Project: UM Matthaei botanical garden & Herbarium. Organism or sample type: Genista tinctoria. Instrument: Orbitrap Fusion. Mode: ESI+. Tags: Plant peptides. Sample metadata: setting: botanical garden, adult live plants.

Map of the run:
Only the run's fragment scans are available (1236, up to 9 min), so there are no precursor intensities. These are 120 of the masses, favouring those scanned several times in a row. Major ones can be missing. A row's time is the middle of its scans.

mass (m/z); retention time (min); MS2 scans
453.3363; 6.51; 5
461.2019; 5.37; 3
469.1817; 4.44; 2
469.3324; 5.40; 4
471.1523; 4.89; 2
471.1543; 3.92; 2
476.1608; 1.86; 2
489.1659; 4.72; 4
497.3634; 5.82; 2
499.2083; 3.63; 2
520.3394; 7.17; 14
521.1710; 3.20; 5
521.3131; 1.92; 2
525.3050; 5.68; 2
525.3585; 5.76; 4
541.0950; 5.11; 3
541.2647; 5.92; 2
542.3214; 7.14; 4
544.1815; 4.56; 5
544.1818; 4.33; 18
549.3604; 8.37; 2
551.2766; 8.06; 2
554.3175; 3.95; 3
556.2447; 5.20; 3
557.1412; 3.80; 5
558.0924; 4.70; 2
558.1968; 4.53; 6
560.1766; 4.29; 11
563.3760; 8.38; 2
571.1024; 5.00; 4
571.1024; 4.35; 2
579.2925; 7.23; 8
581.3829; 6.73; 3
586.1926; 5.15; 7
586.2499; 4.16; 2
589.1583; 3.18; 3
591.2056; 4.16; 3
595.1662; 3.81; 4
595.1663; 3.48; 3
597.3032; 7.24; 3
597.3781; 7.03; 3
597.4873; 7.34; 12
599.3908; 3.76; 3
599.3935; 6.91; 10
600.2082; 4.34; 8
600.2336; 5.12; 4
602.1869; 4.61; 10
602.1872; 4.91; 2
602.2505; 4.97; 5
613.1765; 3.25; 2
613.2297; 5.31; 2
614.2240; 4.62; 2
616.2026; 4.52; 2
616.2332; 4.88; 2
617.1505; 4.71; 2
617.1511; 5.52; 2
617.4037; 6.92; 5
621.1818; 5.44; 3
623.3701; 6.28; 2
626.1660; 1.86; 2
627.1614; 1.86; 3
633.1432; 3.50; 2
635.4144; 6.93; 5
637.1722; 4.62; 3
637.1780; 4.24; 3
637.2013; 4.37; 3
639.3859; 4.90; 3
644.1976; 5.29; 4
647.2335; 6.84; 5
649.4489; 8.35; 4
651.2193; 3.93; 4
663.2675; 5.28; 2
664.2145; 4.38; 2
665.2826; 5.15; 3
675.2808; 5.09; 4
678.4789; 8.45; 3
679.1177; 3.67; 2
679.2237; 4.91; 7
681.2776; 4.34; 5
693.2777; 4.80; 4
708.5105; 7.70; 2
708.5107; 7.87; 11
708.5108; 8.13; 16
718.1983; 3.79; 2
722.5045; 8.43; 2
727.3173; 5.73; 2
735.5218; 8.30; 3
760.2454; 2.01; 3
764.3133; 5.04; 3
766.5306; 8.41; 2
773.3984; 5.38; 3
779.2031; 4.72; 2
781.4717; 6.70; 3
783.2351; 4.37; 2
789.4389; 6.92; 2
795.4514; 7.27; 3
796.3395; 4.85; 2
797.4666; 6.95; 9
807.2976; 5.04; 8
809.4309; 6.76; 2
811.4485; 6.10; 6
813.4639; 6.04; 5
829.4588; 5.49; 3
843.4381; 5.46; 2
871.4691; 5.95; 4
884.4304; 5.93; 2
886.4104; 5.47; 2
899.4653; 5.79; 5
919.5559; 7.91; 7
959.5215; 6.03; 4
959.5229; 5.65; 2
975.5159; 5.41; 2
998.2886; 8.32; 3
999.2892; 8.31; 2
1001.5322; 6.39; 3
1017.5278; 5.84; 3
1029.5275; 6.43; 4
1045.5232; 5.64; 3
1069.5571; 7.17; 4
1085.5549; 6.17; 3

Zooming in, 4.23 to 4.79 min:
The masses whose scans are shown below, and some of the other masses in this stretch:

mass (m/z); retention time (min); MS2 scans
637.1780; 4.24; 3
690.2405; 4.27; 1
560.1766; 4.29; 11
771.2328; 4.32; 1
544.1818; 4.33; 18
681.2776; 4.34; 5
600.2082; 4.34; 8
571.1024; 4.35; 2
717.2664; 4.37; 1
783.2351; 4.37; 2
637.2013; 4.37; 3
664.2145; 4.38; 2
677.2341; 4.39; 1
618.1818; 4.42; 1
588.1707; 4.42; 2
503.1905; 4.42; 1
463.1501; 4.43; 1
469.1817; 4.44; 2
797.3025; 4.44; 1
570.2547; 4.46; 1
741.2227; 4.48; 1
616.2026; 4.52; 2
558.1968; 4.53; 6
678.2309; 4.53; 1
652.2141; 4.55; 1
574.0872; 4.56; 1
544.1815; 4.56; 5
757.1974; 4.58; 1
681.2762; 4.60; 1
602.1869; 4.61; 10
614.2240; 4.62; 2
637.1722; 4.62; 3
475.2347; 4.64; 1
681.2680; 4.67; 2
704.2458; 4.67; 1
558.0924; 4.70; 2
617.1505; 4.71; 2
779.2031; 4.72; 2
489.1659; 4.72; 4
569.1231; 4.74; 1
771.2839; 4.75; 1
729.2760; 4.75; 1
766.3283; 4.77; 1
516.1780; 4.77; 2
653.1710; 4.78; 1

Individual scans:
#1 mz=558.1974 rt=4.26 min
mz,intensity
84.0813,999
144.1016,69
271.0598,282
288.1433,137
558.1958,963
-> [M+H]+ of C28H31NO11; best candidate, uncertain: COc1cccc2c1C(=O)c1c(O)c3c(c(O)c1C2=O)CC(O)(C(=O)CO)CC3OC1CC(N)C(OC)C(C)O1. A better scan would help confirm this. Confidence 0.64.
Structure candidates for C28H31NO11 [M+H]+, most likely first:
  COc1cccc2c1C(=O)c1c(O)c3c(c(O)c1C2=O)CC(O)(C(=O)CO)CC3OC1CC(N)C(OC)C(C)O1: 0.64
  not listed: 0.36
Peaks:
  m/z 84.0813 C5H10N+
  m/z 144.1016 C7H14NO2+
  m/z 271.0598 C15H11O5+
  m/z 288.1433 C13H22NO6+
  m/z 558.1958 C28H32NO11+ precursor

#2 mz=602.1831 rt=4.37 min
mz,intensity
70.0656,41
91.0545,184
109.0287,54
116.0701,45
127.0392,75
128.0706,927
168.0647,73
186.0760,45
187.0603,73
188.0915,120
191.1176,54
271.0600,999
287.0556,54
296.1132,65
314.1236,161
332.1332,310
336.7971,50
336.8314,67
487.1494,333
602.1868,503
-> Composition C29H32NO13+; not identified further. Confidence 0.97.
Peaks:
  m/z 70.0656 C4H8N+
  m/z 91.0545 C7H7+
  m/z 109.0287 C6H5O2+
  m/z 116.0701 C5H10NO2+
  m/z 127.0392 C6H7O3+
  m/z 128.0706 C6H10NO2+
  m/z 168.0647 C8H10NO3+
  m/z 186.0760 C8H12NO4+
  m/z 187.0603 C8H11O5+
  m/z 188.0915 C8H14NO4+
  m/z 271.0600 C15H11O5+
  m/z 287.0556 C15H11O6+
  m/z 296.1132 C14H18NO6+
  m/z 314.1236 C14H20NO7+
  m/z 332.1332 C14H22NO8+
  m/z 487.1494 C24H25NO10+•
  m/z 602.1868 C29H32NO13+ precursor

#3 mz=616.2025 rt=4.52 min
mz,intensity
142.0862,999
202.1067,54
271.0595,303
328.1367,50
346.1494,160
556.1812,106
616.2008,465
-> Composition C30H34NO13+; not identified further. A better scan would help confirm this. Confidence 0.92.
Peaks:
  m/z 202.1067 C9H16NO4+
  m/z 271.0595 C15H11O5+
  m/z 346.1494 C15H24NO8+
  m/z 556.1812 C28H30NO11+ (C2H4O2 lost)
  m/z 616.2008 C30H34NO13+ precursor

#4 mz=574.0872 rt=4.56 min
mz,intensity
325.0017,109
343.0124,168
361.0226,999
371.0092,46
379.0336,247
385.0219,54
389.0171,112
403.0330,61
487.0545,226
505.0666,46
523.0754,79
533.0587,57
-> Candidate ion formulas, none certain: C22H24NO15S+, score 0.82. Assuming C22H24NO15S+: assigned ions: 533.0587 C20H21O15S+, 505.0666 C19H21O14S+, 487.0545 C19H19O13S+, 403.0330 C15H15O11S+, 389.0171 C14H13O11S+, 385.0219 C15H13O10S+, 379.0336 C13H15O11S+, 371.0092 C10H11O15+, 361.0226 C13H13O10S+, 343.0124 C13H11O9S+, 325.0017 C13H9O8S+.

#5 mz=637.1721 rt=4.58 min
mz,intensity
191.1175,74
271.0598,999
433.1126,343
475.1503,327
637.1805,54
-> Ion C29H33O16+, likely [M+H]+ of C29H32O16; structure open. Confidence 0.90.
Peaks:
  m/z 271.0598 C15H11O5+
  m/z 433.1126 C21H21O10+
  m/z 637.1805 C29H33O16+ precursor

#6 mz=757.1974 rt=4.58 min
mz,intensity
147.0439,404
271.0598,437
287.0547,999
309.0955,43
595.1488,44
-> Ion C36H37O18+, likely [M+H]+ of C36H36O18; structure open. Confidence 0.76. Likely class: Flavonoids.
Peaks:
  m/z 147.0439 C9H7O2+
  m/z 271.0598 C15H11O5+
  m/z 287.0547 C15H11O6+

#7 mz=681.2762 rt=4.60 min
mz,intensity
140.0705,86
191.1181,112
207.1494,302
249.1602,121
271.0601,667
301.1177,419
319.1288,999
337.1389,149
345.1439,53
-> Ion C34H41N4O11+, likely [M+H]+ of C34H40N4O11; structure open. A better scan would help confirm this. Confidence 0.73.
Peaks:
  m/z 140.0705 C7H10NO2+
  m/z 191.1181 C11H15N2O+
  m/z 207.1494 C12H19N2O+
  m/z 249.1602 C14H21N2O2+
  m/z 271.0601 C15H11O5+
  m/z 301.1177 C16H17N2O4+
  m/z 319.1288 C16H19N2O5+
  m/z 337.1389 C16H21N2O6+
  m/z 345.1439 C18H21N2O5+

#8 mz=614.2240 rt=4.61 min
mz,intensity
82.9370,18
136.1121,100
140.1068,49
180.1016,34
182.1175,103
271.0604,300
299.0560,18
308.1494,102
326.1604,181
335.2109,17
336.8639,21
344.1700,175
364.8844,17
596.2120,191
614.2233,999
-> Neutral losses: H2O to 596.2120. Candidate ion formulas, none certain: C31H36NO12+, score 0.77. Top candidate: [M+H]+ of C31H35NO12. Assuming C31H36NO12+: peaks explained: 596.2120 C31H34NO11+, 344.1700 C16H26NO7+, 326.1604 C16H24NO6+, 308.1494 C16H22NO5+, 299.0560 C16H11O6+, 271.0604 C15H11O5+, 182.1175 C10H16NO2+, 180.1016 C10H14NO2+, 140.1068 C8H14NO+, 136.1121 C9H14N+.

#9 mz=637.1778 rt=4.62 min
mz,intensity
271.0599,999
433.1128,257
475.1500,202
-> Ion C29H33O16+, likely [M+H]+ of C29H32O16; structure open. Confidence 0.90.
Peaks:
  m/z 271.0599 C15H11O5+
  m/z 433.1128 C21H21O10+

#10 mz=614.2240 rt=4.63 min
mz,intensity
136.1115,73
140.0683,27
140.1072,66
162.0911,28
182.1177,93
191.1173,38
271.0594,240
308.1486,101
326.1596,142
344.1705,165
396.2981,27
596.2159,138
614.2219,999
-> Neutral losses: H2O to 596.2159. Fragments with one fitting formula: 140.1072 C8H14NO+, 136.1115 C9H14N+.

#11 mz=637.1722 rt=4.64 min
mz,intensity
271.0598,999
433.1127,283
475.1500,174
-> Ion C29H33O16+, likely [M+H]+ of C29H32O16; structure open. Confidence 0.90.
Peaks:
  m/z 271.0598 C15H11O5+
  m/z 433.1127 C21H21O10+

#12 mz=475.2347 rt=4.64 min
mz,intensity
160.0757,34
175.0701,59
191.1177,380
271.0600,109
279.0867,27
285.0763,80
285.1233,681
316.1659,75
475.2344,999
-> Ion C27H31N4O4+, likely [M+H]+ of C27H30N4O4; structure open. Confidence 0.93. Likely class: Lupin alkaloids.
Peaks:
  m/z 160.0757 C10H10NO+
  m/z 191.1177 C11H15N2O+
  m/z 271.0600 C13H9N3O4+•
  m/z 279.0867 C15H11N4O2+
  m/z 285.0763 C17H9N4O+
  m/z 285.1233 C16H17N2O3+
  m/z 316.1659 C17H22N3O3+
  m/z 475.2344 C27H31N4O4+ precursor

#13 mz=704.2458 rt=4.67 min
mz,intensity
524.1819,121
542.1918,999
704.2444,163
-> Best ion formula, uncertain: C31H43N3NaO12S+. This ion alone may not settle the call. Confidence 0.52.
Peaks:
  m/z 524.1819 C25H31N3NaO6S+
  m/z 704.2444 C31H43N3NaO12S+ precursor

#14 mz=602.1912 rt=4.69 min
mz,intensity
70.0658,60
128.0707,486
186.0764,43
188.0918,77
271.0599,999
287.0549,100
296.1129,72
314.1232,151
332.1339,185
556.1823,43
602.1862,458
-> Composition C29H32NO13+; not identified further. Confidence 0.97.
Peaks:
  m/z 70.0658 C4H8N+
  m/z 128.0707 C6H10NO2+
  m/z 186.0764 C8H12NO4+
  m/z 188.0918 C8H14NO4+
  m/z 271.0599 C15H11O5+
  m/z 287.0549 C15H11O6+
  m/z 296.1129 C14H18NO6+
  m/z 314.1232 C14H20NO7+
  m/z 332.1339 C14H22NO8+
  m/z 556.1823 C28H30NO11+ (CH2O2 lost)
  m/z 602.1862 C29H32NO13+ precursor

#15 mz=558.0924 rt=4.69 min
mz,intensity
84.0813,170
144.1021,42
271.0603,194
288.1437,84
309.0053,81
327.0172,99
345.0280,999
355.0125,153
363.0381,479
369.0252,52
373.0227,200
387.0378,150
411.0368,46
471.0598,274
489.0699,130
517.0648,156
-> Neutral losses: C8H13NO5 to 355.0125. Fragments with one fitting formula: 84.0813 C5H10N+. Possible markers: 84.0813 (lysine or pipecolate immonium).

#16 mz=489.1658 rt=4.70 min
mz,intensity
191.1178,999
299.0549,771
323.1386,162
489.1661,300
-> Best ion formula, uncertain: C27H25N2O7+. Confidence 0.79.
Peaks:
  m/z 191.1178 C11H15N2O+
  m/z 299.0549 C16H11O6+
  m/z 323.1386 C19H19N2O3+
  m/z 489.1661 C27H25N2O7+ precursor

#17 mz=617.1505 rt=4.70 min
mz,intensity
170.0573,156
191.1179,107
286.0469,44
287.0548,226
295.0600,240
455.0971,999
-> [M+Na]+ of C27H30O15; a weak lead is kaempferol-3-O-rutinoside, CC1OC(OCC2OC(Oc3c(-c4ccc(O)cc4)oc4cc(O)cc(O)c4c3=O)C(O)C(O)C2O)C(O)C(O)C1O or something close to it. Confidence 0.61. Likely class: Flavonoids. A better scan would help confirm this.
Peaks:
  m/z 170.0573 C8H10O4+•
  m/z 287.0548 C15H11O6+
  m/z 295.0600 C17H11O5+

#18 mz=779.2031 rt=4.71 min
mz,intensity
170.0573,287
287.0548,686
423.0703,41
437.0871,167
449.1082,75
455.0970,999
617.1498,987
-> Neutral losses: C6H10O5 to 617.1498, C12H20O10 to 455.0970.

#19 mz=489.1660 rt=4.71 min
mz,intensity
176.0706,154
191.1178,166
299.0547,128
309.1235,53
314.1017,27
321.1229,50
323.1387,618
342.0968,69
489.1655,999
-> Best ion formula, uncertain: C27H25N2O7+. Confidence 0.79.
Peaks:
  m/z 176.0706 C10H10NO2+
  m/z 191.1178 C11H15N2O+
  m/z 299.0547 C16H11O6+
  m/z 309.1235 C18H17N2O3+
  m/z 314.1017 C17H16NO5+
  m/z 321.1229 C19H17N2O3+
  m/z 323.1387 C19H19N2O3+
  m/z 342.0968 C18H16NO6+
  m/z 489.1655 C27H25N2O7+ precursor

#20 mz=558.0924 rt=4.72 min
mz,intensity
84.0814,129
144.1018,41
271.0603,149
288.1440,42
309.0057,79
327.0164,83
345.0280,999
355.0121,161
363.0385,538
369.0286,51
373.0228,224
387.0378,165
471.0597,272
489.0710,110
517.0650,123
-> Neutral losses: C8H13NO5 to 355.0121. Fragments with one fitting formula: 84.0814 C5H10N+.

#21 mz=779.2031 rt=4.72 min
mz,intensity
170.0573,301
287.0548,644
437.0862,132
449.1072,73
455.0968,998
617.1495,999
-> Neutral losses: C6H10O5 to 617.1495, C12H20O10 to 455.0968.

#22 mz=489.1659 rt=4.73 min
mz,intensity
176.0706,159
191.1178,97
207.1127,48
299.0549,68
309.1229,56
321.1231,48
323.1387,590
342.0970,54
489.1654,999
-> Best ion formula, uncertain: C27H25N2O7+. Confidence 0.79.
Peaks:
  m/z 176.0706 C10H10NO2+
  m/z 191.1178 C11H15N2O+
  m/z 207.1127 C11H15N2O2+
  m/z 299.0549 C16H11O6+
  m/z 309.1229 C18H17N2O3+
  m/z 321.1231 C19H17N2O3+
  m/z 323.1387 C19H19N2O3+
  m/z 342.0970 C18H16NO6+
  m/z 489.1654 C27H25N2O7+ precursor

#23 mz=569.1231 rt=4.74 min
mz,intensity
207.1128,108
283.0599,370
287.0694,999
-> Candidate ion formulas, none certain: C23H25N2O15+, score 0.18.

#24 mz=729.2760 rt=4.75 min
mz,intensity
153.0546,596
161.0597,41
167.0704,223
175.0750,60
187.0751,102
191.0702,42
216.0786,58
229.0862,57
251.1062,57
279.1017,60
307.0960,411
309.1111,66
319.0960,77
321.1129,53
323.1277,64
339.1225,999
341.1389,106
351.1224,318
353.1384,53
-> Composition C37H45O15+; not identified further. Confidence 0.92.
Peaks:
  m/z 153.0546 C8H9O3+
  m/z 161.0597 C10H9O2+
  m/z 167.0704 C9H11O3+
  m/z 175.0750 C11H11O2+
  m/z 187.0751 C12H11O2+
  m/z 191.0702 C11H11O3+
  m/z 229.0862 C14H13O3+
  m/z 251.1062 C17H15O2+
  m/z 279.1017 C18H15O3+
  m/z 307.0960 C19H15O4+
  m/z 309.1111 C19H17O4+
  m/z 319.0960 C20H15O4+
  m/z 321.1129 C20H17O4+
  m/z 323.1277 C20H19O4+
  m/z 339.1225 C20H19O5+
  m/z 341.1389 C20H21O5+
  m/z 351.1224 C21H19O5+
  m/z 353.1384 C21H21O5+

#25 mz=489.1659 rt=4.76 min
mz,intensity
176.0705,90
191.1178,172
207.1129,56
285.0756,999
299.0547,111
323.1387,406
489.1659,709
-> Best ion formula, uncertain: C27H25N2O7+. Confidence 0.79.
Peaks:
  m/z 176.0705 C10H10NO2+
  m/z 191.1178 C11H15N2O+
  m/z 207.1129 C11H15N2O2+
  m/z 285.0756 C16H13O5+
  m/z 299.0547 C16H11O6+
  m/z 323.1387 C19H19N2O3+
  m/z 489.1659 C27H25N2O7+ precursor

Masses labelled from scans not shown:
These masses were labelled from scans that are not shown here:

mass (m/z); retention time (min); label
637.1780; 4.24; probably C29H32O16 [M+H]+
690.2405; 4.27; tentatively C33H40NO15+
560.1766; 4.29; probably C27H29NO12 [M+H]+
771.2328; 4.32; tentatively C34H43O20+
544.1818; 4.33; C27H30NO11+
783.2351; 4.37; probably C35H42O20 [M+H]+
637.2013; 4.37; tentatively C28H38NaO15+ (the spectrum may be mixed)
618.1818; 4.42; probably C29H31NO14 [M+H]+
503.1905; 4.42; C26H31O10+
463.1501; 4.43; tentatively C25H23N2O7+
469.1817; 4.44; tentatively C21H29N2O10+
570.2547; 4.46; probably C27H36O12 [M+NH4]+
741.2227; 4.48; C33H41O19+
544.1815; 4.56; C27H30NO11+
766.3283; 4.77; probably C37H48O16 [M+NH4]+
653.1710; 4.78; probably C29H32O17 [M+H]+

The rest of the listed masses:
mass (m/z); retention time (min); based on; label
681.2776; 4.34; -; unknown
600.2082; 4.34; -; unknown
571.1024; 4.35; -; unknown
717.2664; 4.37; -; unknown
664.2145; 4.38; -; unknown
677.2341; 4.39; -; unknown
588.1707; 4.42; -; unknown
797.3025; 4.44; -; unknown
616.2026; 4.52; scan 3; probably C30H34NO13+
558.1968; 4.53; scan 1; tentatively COc1cccc2c1C(=O)c1c(O)c3c(c(O)c1C2=O)CC(O)(C(=O)CO)CC3OC1CC(N)C(OC)C(C)O1, C28H31NO11 [M+H]+
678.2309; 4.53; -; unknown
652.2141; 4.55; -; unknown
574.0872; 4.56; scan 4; unknown
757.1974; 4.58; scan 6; probably C36H36O18 [M+H]+
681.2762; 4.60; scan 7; probably C34H40N4O11 [M+H]+
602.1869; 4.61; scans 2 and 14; C29H32NO13+
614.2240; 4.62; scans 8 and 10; unknown
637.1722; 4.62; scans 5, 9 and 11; probably C29H32O16 [M+H]+
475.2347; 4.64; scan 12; probably C27H30N4O4 [M+H]+
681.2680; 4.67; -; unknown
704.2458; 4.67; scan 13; tentatively C31H43N3NaO12S+
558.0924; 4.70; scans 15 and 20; unknown
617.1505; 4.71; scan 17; tentatively kaempferol-3-O-rutinoside or an isomer, C27H30O15 [M+Na]+
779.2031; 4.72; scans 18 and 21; unknown
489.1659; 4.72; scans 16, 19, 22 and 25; tentatively C27H25N2O7+
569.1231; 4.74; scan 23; unknown
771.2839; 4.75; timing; probably [M+Na]+ of the molecule that gives 766.3283 (C37H48O16)
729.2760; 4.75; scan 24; C37H45O15+
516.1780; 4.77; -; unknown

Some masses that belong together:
- At 4.77 min, 2 masses probably come from one molecule, C37H48O16: 766.3283 [M+NH4]+ and 771.2839 [M+Na]+.